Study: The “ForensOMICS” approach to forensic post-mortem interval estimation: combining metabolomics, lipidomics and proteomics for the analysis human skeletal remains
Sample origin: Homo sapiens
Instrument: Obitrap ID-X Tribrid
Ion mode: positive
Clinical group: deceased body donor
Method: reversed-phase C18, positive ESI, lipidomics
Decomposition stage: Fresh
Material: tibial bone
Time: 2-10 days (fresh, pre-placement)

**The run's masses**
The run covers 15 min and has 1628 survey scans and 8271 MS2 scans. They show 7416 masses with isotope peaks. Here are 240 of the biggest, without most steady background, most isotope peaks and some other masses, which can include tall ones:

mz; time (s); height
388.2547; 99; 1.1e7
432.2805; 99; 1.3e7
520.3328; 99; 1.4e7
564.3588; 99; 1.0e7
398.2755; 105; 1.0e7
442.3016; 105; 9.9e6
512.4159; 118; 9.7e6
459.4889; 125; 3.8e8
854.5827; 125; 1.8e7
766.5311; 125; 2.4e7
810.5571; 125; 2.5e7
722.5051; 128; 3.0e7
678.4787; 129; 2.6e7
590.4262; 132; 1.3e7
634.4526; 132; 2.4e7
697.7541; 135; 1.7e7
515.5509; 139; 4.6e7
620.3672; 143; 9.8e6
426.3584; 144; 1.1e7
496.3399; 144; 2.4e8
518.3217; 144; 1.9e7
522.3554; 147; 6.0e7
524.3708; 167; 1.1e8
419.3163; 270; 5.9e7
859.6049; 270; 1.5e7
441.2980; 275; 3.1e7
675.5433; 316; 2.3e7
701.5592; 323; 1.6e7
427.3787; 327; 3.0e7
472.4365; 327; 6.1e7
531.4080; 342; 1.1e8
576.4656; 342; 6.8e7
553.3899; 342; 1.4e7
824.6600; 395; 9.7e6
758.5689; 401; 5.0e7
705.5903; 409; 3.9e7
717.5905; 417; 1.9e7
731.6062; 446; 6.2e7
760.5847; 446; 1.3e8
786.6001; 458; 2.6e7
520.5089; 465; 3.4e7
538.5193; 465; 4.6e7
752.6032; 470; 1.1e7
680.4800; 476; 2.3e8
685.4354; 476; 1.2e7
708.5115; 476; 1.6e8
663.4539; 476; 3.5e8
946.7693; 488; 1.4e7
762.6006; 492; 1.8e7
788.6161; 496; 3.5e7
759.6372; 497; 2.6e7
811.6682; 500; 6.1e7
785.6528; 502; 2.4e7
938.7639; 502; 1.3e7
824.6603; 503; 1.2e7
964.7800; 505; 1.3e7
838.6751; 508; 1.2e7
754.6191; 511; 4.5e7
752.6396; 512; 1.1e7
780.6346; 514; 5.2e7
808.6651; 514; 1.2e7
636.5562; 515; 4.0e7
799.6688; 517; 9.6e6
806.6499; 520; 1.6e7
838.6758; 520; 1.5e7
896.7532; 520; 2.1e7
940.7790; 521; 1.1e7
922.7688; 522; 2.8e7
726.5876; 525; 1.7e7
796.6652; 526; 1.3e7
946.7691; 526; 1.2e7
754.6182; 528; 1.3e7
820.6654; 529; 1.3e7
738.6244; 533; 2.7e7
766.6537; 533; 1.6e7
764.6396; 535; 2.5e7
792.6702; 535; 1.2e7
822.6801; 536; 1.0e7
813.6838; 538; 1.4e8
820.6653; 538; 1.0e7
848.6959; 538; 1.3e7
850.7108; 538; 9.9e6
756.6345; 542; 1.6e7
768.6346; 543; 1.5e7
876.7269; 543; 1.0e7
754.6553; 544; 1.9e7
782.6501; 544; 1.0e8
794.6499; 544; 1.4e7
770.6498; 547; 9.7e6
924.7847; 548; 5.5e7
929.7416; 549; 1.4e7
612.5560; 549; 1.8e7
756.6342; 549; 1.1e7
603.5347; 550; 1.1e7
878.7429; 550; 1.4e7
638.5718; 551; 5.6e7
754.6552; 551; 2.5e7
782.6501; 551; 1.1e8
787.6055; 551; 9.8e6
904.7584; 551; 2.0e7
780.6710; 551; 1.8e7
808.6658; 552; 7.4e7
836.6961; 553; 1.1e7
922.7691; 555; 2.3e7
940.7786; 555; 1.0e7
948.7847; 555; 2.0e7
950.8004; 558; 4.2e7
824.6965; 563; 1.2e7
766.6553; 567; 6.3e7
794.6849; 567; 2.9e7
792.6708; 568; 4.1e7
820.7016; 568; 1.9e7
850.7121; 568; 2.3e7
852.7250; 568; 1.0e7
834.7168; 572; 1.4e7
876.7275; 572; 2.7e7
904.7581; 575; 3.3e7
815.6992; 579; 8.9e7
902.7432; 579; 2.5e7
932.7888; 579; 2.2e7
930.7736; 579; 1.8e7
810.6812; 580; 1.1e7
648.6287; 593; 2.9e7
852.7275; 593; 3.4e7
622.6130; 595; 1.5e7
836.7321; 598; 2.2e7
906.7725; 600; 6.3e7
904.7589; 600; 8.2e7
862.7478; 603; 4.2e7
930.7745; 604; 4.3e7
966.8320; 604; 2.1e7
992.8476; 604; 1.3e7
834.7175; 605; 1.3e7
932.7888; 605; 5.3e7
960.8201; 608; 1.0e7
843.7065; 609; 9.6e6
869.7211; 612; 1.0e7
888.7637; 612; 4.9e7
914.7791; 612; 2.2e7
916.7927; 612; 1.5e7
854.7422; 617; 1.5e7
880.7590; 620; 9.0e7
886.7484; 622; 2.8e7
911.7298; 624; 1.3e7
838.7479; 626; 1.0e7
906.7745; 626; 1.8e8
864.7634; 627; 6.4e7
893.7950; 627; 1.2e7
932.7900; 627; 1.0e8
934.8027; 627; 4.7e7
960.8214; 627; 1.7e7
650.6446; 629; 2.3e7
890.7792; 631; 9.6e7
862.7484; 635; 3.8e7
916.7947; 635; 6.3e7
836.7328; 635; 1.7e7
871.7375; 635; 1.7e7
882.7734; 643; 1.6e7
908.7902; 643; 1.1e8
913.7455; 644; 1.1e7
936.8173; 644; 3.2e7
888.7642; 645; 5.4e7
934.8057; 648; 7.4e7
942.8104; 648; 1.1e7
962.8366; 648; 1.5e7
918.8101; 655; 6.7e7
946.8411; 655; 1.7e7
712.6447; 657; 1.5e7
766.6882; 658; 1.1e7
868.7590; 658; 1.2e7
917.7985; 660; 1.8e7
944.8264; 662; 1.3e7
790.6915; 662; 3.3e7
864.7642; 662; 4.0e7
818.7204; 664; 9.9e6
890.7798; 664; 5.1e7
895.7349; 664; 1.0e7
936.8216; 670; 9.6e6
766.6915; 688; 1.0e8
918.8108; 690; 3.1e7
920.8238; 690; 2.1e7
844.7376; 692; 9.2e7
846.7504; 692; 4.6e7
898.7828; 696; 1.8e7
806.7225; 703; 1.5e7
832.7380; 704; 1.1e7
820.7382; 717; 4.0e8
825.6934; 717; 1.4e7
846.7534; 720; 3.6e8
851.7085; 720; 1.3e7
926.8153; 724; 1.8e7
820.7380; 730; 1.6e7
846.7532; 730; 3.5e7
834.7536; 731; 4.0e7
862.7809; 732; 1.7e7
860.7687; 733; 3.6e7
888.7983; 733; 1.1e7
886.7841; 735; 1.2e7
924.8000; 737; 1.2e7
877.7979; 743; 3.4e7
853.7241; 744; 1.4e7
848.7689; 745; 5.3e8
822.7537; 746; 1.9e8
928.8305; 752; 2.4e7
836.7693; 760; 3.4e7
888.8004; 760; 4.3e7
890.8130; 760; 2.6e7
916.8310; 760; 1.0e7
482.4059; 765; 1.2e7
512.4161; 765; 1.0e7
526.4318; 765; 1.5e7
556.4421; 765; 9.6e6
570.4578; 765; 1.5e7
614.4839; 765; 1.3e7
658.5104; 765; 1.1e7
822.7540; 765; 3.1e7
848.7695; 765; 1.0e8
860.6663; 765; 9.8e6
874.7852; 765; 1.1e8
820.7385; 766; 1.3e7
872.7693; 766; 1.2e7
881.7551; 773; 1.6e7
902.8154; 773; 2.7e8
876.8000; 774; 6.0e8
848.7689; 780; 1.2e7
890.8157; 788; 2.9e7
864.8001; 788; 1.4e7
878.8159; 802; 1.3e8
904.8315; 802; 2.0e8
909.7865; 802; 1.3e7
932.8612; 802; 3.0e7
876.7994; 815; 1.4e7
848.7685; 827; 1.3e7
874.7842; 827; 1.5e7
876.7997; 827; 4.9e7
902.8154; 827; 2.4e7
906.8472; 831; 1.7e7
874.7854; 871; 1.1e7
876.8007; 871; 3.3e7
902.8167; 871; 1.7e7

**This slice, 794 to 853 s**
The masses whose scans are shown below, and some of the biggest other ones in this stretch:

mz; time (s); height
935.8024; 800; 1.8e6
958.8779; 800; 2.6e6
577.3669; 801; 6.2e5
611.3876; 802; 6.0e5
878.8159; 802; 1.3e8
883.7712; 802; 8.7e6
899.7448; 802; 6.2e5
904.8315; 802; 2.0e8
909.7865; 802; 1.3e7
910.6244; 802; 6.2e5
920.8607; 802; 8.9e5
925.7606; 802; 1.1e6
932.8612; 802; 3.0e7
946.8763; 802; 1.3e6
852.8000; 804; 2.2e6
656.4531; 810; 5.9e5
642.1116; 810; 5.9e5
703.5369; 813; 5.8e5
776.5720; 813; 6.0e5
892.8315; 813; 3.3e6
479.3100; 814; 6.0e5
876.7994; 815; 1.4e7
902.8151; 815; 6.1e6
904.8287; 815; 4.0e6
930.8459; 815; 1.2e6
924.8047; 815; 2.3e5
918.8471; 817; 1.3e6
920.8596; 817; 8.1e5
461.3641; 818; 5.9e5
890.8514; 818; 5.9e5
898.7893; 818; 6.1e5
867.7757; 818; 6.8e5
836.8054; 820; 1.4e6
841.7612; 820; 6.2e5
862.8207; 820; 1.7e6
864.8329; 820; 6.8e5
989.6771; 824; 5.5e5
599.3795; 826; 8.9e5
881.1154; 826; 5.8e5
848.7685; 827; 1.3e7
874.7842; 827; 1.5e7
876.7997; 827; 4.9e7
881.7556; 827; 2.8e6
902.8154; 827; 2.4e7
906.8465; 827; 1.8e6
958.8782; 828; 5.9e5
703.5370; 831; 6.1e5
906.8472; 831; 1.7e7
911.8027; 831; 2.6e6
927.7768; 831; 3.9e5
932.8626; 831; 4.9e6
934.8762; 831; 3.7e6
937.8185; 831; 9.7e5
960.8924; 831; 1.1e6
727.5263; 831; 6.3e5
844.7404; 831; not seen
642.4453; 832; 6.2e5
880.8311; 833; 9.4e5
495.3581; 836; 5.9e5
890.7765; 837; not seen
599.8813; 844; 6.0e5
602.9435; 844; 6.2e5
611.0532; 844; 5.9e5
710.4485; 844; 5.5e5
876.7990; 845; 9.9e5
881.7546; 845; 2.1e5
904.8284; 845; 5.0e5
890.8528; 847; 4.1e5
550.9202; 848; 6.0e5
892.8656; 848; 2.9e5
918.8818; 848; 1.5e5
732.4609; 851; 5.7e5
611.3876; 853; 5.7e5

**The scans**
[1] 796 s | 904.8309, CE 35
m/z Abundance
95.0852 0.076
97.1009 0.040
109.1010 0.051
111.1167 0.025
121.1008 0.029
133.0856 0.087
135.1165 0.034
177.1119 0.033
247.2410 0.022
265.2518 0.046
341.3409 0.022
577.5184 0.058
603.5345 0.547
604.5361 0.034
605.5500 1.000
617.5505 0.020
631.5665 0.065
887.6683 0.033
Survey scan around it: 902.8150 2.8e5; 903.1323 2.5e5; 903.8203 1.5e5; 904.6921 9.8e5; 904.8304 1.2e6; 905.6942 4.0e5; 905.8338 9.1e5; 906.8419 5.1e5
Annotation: Lipid: TG 54:2 (C57H106O6, [M+NH4]+). Only the total of carbons and double bonds is known.
Fragment ions:
95.0852: C7H11+
97.1009: C7H13+
109.1010: C8H13+
265.2518: C18H33O+
577.5184: C37H69O4+
603.5345: C39H71O4+
605.5500: C39H73O4+
631.5665: C41H75O4+

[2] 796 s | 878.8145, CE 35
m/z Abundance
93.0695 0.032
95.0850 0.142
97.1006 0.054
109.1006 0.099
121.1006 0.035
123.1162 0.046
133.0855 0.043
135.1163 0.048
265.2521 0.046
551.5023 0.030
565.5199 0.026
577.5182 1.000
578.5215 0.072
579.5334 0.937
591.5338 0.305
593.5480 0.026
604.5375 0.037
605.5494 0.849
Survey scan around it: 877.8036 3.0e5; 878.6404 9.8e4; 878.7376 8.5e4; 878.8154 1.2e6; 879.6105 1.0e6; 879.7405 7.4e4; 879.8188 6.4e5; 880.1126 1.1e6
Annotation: Level 3: TG 52:1 | C55H104O6 | [M+NH4]+.
Fragment ions:
95.0850: C7H11+
97.1006: C7H13+
109.1006: C8H13+
123.1162: C9H15+
135.1163: C10H15+
265.2521: C18H33O+
577.5182: C37H69O4+
579.5334: C37H71O4+
591.5338: C38H71O4+
605.5494: C39H73O4+

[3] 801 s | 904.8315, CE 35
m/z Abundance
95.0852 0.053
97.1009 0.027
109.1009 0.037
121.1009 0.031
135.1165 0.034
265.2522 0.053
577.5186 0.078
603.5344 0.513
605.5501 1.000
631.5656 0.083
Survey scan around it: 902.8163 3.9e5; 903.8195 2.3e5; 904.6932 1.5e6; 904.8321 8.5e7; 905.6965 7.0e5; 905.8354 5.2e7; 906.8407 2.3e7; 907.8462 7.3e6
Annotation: triacylglycerol; TG 54:2; C57H106O6; [M+NH4]+.
Fragment ions:
95.0852: C7H11+
265.2522: C18H33O+
577.5186: C37H69O4+
603.5344: C39H71O4+
605.5501: C39H73O4+
631.5656: C41H75O4+

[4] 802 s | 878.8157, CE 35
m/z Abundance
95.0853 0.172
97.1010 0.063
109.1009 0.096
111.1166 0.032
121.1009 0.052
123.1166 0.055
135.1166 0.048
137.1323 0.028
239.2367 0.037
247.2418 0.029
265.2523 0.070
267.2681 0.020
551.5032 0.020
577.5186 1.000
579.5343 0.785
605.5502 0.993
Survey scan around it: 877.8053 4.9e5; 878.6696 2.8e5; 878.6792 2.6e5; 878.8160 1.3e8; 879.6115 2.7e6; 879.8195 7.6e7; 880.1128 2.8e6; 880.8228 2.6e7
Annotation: [M+NH4]+ of TG 52:1, C55H104O6 (rule-based lipid annotation).
Fragment ions:
95.0853: C7H11+
97.1010: C7H13+
109.1009: C8H13+
121.1009: C9H13+
123.1166: C9H15+
135.1166: C10H15+
265.2523: C18H33O+
577.5186: C37H69O4+
579.5343: C37H71O4+
605.5502: C39H73O4+

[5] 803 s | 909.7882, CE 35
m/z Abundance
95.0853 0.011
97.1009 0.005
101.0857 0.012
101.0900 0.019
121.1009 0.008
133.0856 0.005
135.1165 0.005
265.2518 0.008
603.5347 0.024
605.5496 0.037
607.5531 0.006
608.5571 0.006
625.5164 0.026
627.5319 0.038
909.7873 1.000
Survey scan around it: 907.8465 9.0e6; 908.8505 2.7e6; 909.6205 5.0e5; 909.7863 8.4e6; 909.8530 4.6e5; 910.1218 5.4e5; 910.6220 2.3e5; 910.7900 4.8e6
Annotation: Elutes with scan 1, and the two masses fit one molecule, C57H106O6, as [M+NH4]+ there and [M+Na]+ here. The ion is then C57H106NaO6+.
Fragment ions:
95.0853: C7H11+
97.1009: C7H13+
121.1009: C9H13+
135.1165: C10H15+
265.2518: C18H33O+
603.5347: C39H71O4+
605.5496: C39H73O4+
625.5164: C39H70NaO4+
909.7873: precursor

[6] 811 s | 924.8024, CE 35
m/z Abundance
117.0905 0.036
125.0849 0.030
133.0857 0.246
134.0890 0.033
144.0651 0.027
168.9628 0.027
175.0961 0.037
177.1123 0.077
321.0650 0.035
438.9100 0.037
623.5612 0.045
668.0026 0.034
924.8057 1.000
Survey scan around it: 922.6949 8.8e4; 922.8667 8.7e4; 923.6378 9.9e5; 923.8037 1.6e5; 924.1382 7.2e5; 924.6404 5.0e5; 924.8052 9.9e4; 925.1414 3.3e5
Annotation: Fragments with one fitting formula: 144.0651 C6H10NO3+, 117.0905 C6H13O2+. No formula scored well. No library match. The spectrum may be mixed.

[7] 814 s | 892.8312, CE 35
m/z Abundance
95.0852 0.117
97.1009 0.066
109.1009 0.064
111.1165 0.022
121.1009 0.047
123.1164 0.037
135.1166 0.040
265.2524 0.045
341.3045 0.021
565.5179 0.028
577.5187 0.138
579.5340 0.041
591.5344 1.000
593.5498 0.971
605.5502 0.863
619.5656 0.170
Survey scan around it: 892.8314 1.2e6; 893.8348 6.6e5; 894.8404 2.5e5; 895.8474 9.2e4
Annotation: Level 3: TG 53:1 | C56H106O6 | [M+NH4]+.
Fragment ions:
95.0852: C7H11+
97.1009: C7H13+
109.1009: C8H13+
121.1009: C9H13+
135.1166: C10H15+
265.2524: C18H33O+
577.5187: C37H69O4+
579.5340: C37H71O4+
591.5344: C38H71O4+
593.5498: C38H73O4+
605.5502: C39H73O4+
619.5656: C40H75O4+

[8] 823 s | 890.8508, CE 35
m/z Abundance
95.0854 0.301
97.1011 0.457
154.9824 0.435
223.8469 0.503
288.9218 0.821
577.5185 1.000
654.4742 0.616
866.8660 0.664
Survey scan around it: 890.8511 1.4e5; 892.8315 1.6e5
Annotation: Ion formula C57H112NO5+; adduct and structure open. A better scan would help confirm this. Much of the strong signal is not assigned to this ion.

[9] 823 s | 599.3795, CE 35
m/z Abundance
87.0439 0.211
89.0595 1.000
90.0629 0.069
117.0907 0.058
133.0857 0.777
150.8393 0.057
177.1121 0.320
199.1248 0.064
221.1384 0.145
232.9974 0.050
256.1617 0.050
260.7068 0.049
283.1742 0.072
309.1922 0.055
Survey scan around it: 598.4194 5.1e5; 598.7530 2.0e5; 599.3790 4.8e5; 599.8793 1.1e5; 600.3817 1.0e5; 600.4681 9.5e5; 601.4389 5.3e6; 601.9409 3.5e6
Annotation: Fragments with one fitting formula: 117.0907 C6H13O2+, 89.0595 C4H9O2+, 87.0439 C4H7O2+. Often a marker: 89.0595 (polyethylene glycol unit); isomers are possible. No formula scored well. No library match.

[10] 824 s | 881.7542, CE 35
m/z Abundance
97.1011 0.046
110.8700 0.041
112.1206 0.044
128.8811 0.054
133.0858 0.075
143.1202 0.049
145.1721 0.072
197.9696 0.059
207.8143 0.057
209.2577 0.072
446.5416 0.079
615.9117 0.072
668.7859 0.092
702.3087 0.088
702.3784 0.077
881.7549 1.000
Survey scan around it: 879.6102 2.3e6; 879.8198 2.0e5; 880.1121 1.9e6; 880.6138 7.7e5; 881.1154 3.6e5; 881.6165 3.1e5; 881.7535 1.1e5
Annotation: Best ion formula, uncertain: C57H101O6+. A better scan would help confirm this. The spectrum may be mixed.

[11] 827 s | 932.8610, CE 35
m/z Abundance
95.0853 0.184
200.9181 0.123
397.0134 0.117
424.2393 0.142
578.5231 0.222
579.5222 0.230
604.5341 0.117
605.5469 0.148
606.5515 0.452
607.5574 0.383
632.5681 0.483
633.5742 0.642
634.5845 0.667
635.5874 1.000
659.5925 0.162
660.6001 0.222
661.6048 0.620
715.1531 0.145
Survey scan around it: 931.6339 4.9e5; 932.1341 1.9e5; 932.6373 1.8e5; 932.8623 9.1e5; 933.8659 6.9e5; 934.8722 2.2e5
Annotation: Ion formula C59H114NO6+; adduct and structure open.

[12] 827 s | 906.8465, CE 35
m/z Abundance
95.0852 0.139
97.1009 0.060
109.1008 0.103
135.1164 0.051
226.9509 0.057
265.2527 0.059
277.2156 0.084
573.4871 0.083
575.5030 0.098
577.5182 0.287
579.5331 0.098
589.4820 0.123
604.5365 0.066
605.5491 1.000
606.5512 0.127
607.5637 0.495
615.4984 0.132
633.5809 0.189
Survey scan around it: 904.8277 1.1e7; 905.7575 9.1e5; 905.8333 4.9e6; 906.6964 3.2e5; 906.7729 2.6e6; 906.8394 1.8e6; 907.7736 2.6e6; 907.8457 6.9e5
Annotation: Best ion formula, uncertain: C57H112NO6+. The spectrum may be mixed.
Fragment ions:
95.0852: C7H11+
97.1009: C7H13+
109.1008: C8H13+
135.1164: C10H15+
265.2527: C18H33O+
277.2156: C18H29O2+
577.5182: C37H69O4+
579.5331: C37H71O4+
605.5491: C39H73O4+
607.5637: C39H75O4+
633.5809: C41H77O4+

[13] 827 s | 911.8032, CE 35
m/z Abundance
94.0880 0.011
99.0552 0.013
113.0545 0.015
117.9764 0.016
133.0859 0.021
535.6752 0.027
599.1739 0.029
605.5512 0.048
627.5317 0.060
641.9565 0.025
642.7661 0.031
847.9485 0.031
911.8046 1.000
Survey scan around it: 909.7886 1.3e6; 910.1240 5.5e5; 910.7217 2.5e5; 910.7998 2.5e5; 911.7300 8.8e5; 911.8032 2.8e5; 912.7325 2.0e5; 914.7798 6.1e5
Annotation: Ion formula C57H108NaO6+; adduct and structure open. This ion alone may not settle the call. The spectrum may be mixed.

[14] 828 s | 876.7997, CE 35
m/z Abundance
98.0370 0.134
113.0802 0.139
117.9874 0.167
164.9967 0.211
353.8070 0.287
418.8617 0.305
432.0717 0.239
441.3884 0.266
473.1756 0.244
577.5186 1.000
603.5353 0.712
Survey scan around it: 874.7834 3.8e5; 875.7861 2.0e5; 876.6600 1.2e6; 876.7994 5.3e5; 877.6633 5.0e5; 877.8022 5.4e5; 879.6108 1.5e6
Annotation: Best ion formula, uncertain: C55H106NO6+. The spectrum may be mixed.

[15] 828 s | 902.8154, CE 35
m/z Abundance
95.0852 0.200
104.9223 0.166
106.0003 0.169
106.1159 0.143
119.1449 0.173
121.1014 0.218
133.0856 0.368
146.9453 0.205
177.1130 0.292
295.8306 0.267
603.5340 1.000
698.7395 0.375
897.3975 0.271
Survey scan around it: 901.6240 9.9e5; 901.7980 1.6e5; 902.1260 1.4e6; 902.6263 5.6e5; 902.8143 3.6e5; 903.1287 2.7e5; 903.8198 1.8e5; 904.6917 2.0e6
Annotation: Best ion formula, uncertain: C57H108NO6+. The spectrum may be mixed.

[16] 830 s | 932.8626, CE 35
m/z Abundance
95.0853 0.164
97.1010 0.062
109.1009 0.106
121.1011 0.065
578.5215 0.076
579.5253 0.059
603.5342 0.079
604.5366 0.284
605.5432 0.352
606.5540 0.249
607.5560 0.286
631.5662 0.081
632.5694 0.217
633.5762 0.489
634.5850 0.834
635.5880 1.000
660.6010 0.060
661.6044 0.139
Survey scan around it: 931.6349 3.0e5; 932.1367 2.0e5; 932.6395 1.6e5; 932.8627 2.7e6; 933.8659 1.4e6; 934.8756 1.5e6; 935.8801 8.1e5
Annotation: Level 3: TG 56:2 | C59H110O6 | [M+NH4]+.
Fragment ions:
95.0853: C7H11+
97.1010: C7H13+
109.1009: C8H13+
121.1011: C9H13+
603.5342: C39H71O4+
631.5662: C41H75O4+

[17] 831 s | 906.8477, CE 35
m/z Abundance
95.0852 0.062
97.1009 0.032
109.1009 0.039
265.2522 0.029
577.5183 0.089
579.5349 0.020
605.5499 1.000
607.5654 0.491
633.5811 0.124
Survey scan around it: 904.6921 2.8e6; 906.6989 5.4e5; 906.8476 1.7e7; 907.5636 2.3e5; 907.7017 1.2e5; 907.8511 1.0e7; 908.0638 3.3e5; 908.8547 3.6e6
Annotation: Elutes with scan 13, and the two masses fit one molecule, C57H108O6, as [M+Na]+ there and [M+NH4]+ here. [M+NH4]+ of TG 54:1, C57H108O6 (rule-based lipid annotation).
Fragment ions:
95.0852: C7H11+
577.5183: C37H69O4+
605.5499: C39H73O4+
607.5654: C39H75O4+
633.5811: C41H77O4+

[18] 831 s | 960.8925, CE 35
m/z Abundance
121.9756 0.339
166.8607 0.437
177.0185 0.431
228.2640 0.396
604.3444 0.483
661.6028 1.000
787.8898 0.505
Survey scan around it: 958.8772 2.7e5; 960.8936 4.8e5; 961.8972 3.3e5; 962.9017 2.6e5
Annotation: Best ion formula, uncertain: C61H118NO6+.

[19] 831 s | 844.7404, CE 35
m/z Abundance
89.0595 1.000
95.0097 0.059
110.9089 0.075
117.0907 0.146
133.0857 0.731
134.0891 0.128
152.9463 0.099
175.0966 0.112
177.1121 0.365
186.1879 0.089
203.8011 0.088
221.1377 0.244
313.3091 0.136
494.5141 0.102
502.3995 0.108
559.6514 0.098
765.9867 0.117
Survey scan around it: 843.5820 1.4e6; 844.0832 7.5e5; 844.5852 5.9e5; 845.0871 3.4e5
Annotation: Best ion formula, uncertain: C53H98NO6+.
Fragment ions:
117.0907: C6H13O2+
175.0966: C8H15O4+
313.3091: C20H41O2+
502.3995: C32H54O4+•

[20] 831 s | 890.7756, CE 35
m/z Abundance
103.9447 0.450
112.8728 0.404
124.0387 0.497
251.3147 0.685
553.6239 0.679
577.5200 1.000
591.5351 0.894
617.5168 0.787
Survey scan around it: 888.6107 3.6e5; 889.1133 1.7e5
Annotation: Best ion formula, uncertain: C55H104NO7+. A better scan would help confirm this.

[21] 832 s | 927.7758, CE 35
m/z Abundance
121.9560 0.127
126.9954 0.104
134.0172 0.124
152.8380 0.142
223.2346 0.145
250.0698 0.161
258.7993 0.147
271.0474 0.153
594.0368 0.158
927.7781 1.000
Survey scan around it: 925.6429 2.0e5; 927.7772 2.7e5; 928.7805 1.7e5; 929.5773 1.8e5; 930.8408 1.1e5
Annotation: Comes out with scan 17, and together they fit one molecule, C57H108O6, as [M+NH4]+ there and [M+K]+ here. So this ion is probably C57H108KO6+.

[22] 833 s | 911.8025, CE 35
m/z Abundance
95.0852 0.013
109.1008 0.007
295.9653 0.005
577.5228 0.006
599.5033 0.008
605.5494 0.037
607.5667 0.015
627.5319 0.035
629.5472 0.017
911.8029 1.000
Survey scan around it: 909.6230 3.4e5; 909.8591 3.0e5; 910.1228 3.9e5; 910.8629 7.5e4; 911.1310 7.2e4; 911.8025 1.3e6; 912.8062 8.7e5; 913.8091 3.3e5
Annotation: Elutes with scan 17, and together they fit one molecule, C57H108O6, as [M+NH4]+ there and [M+Na]+ here. So this ion is probably C57H108NaO6+.
Fragment ions:
95.0852: C7H11+
109.1008: C8H13+
605.5494: C39H73O4+
607.5667: C39H75O4+
627.5319: C39H72NaO4+
911.8029: precursor

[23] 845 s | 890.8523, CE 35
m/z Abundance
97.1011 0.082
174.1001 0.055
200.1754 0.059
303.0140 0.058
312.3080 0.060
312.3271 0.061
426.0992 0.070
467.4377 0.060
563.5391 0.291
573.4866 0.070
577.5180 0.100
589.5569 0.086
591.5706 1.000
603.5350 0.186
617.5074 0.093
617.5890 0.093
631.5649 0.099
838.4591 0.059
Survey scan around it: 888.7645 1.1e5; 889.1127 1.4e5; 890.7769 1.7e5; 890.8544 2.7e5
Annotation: Best ion formula, uncertain: C57H112NO5+.
Fragment ions:
97.1011: C7H13+
563.5391: C37H71O3+
577.5180: C37H69O4+
591.5706: C39H75O3+

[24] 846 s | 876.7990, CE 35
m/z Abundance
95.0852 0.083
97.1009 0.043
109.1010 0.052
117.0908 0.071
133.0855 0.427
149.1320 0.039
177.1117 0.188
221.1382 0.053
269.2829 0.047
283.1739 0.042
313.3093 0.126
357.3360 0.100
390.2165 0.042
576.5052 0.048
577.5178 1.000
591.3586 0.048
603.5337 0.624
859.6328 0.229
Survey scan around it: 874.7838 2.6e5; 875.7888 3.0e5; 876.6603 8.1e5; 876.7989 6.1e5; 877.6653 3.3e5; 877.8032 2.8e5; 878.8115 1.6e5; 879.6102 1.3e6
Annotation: Likely formula C55H102O6 ([M+NH4]+, ion C55H106NO6+). (p = 0.88) Likely class: Glycerolipids. A better scan would help confirm this. The spectrum may be mixed.
Fragment ions:
95.0852: C7H11+
97.1009: C7H13+
109.1010: C8H13+
117.0908: C6H13O2+
269.2829: C18H37O+
313.3093: C20H41O2+
357.3360: C22H45O3+
577.5178: C37H69O4+
603.5337: C39H71O4+

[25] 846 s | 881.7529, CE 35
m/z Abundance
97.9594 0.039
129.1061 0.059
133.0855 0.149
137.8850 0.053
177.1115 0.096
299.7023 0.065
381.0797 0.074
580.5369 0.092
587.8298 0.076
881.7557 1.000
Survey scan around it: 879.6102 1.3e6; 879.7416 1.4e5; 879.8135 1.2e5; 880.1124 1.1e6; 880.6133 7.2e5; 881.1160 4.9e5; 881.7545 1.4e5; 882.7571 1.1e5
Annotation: Best ion formula, uncertain: C55H102NaO6+. This ion alone may not settle the call. The spectrum may be mixed.

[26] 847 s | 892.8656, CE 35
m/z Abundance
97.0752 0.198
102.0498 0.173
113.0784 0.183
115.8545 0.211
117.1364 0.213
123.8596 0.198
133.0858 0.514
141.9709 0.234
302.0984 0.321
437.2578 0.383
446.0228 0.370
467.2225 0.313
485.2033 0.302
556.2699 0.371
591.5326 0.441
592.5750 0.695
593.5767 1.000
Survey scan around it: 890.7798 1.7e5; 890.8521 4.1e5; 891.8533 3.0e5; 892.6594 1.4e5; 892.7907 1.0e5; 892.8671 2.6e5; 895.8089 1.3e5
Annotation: Best ion formula, uncertain: C57H114NO5+. A better scan would help confirm this.

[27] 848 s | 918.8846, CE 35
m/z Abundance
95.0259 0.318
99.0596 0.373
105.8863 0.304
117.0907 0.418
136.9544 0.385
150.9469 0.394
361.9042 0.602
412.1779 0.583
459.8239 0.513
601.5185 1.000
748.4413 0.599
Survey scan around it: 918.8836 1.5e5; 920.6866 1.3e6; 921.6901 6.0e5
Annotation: Best ion formula, uncertain: C59H116NO5+. A better scan would help confirm this. Much of the strong signal is not assigned to this ion.

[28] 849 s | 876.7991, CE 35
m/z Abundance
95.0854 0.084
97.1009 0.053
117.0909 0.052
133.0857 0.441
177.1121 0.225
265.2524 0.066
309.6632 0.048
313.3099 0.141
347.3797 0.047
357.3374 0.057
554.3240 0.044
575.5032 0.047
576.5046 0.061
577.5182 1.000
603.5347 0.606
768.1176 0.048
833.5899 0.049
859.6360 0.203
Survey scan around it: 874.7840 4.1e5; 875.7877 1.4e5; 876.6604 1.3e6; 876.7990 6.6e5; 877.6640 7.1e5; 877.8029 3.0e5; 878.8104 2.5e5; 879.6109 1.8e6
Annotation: Likely formula C55H102O6 ([M+NH4]+, ion C55H106NO6+). (p = 0.88) Likely class: Glycerolipids. A better scan would help confirm this. The spectrum may be mixed.
Fragment ions:
95.0854: C7H11+
97.1009: C7H13+
117.0909: C6H13O2+
265.2524: C18H33O+
313.3099: C20H41O2+
575.5032: C37H67O4+
577.5182: C37H69O4+
603.5347: C39H71O4+

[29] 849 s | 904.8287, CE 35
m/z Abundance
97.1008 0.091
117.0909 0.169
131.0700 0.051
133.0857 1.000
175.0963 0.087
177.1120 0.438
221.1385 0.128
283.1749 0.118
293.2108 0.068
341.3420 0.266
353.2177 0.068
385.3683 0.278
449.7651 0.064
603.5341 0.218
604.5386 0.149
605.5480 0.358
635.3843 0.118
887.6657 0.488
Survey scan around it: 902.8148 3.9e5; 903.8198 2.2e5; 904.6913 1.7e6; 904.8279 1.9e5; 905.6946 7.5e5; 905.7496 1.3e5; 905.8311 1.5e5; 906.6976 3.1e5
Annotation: Best ion formula, uncertain: C57H110NO6+. The spectrum may be mixed.
Fragment ions:
97.1008: C7H13+
117.0909: C6H13O2+
131.0700: C6H11O3+
175.0963: C8H15O4+
293.2108: C18H29O3+
341.3420: C22H45O2+
385.3683: C24H49O3+
603.5341: C39H71O4+
605.5480: C39H73O4+

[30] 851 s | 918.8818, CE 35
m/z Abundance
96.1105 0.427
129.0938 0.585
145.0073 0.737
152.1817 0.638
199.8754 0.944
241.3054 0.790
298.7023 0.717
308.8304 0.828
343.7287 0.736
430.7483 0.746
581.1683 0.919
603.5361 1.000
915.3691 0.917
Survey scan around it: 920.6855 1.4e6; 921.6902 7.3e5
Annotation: Best ion formula, uncertain: C59H116NO5+. A better scan would help confirm this. Much of the strong signal is not assigned to this ion.

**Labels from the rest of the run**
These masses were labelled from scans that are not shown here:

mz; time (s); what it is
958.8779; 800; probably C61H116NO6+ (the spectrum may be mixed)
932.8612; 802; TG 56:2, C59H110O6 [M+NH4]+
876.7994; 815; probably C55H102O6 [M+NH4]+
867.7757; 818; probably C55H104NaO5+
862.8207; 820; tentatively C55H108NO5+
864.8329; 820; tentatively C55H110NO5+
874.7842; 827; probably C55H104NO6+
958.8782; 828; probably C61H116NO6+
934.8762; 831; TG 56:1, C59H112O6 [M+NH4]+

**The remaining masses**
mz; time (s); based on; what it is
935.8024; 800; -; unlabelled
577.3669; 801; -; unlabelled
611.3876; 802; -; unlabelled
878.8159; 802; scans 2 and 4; TG 52:1, C55H104O6 [M+NH4]+
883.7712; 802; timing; probably [M+Na]+ of the molecule that gives 878.8159 (TG 52:1)
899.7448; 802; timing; probably [M+K]+ of the molecule that gives 878.8159 (TG 52:1)
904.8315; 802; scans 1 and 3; TG 54:2, C57H106O6 [M+NH4]+
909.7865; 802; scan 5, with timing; probably [M+Na]+ of the molecule that gives 904.8315 (TG 54:2)
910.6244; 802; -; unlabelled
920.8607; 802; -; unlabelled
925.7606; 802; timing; probably [M+K]+ of the molecule that gives 904.8315 (TG 54:2)
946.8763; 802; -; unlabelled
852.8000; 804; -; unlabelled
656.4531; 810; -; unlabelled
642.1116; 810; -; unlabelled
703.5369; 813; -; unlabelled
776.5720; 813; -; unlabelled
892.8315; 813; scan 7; TG 53:1, C56H106O6 [M+NH4]+
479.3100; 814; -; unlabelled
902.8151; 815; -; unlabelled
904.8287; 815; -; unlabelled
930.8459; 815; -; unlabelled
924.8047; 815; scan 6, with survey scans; probably an isotope peak of 923.8029
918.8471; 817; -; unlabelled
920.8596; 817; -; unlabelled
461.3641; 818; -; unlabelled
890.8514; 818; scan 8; probably C57H112NO5+ (the spectrum may be mixed)
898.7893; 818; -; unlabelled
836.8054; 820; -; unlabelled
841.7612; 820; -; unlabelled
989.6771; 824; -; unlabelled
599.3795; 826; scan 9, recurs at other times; unlabelled (perhaps background, or a peak's tail)
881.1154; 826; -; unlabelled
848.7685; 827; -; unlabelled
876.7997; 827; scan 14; tentatively C55H106NO6+ (the spectrum may be mixed)
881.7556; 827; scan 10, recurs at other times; tentatively C57H101O6+ (the spectrum may be mixed) (perhaps background, or a peak's tail)
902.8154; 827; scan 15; tentatively C57H108NO6+ (the spectrum may be mixed)
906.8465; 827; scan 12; tentatively C57H112NO6+ (the spectrum may be mixed)
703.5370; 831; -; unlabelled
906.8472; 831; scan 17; TG 54:1, C57H108O6 [M+NH4]+
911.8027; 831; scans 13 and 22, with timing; probably [M+Na]+ of the molecule that gives 906.8472 (TG 54:1)
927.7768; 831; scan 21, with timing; probably [M+K]+ of the molecule that gives 906.8472 (TG 54:1)
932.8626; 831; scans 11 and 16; TG 56:2, C59H110O6 [M+NH4]+
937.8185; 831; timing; probably [M+Na]+ of the molecule that gives 932.8626 (TG 56:2)
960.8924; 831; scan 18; tentatively C61H118NO6+
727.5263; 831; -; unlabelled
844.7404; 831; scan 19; tentatively C53H98NO6+ (not in the survey scan, so doubtful)
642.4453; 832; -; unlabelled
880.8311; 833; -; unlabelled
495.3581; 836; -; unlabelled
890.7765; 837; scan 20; tentatively C55H104NO7+ (not in the survey scan, so doubtful)
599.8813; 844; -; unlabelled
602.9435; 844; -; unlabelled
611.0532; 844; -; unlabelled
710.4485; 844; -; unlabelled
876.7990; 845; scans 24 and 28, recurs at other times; probably C55H102O6 [M+NH4]+ (the spectrum may be mixed) (perhaps background, or a peak's tail)
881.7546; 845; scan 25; tentatively C55H102NaO6+ (the spectrum may be mixed)
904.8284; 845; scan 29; tentatively C57H110NO6+ (the spectrum may be mixed)
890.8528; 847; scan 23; tentatively C57H112NO5+
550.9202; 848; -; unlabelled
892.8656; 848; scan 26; tentatively C57H114NO5+
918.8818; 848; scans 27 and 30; tentatively C59H116NO5+ (the spectrum may be mixed)
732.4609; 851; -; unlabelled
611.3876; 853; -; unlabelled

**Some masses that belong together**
- At 802 s, 3 masses probably come from one molecule, TG 54:2 (C57H106O6): 904.8315 [M+NH4]+, 909.7865 [M+Na]+ and 925.7606 [M+K]+.
- At 802 s, 3 masses probably come from one molecule, TG 52:1 (C55H104O6): 878.8159 [M+NH4]+, 883.7712 [M+Na]+ and 899.7448 [M+K]+.
- At 831 s, 3 masses probably come from one molecule, TG 54:1 (C57H108O6): 906.8472 [M+NH4]+, 911.8027 [M+Na]+ and 927.7768 [M+K]+.
- At 831 s, 2 masses probably come from one molecule, TG 56:2 (C59H110O6): 932.8626 [M+NH4]+ and 937.8185 [M+Na]+.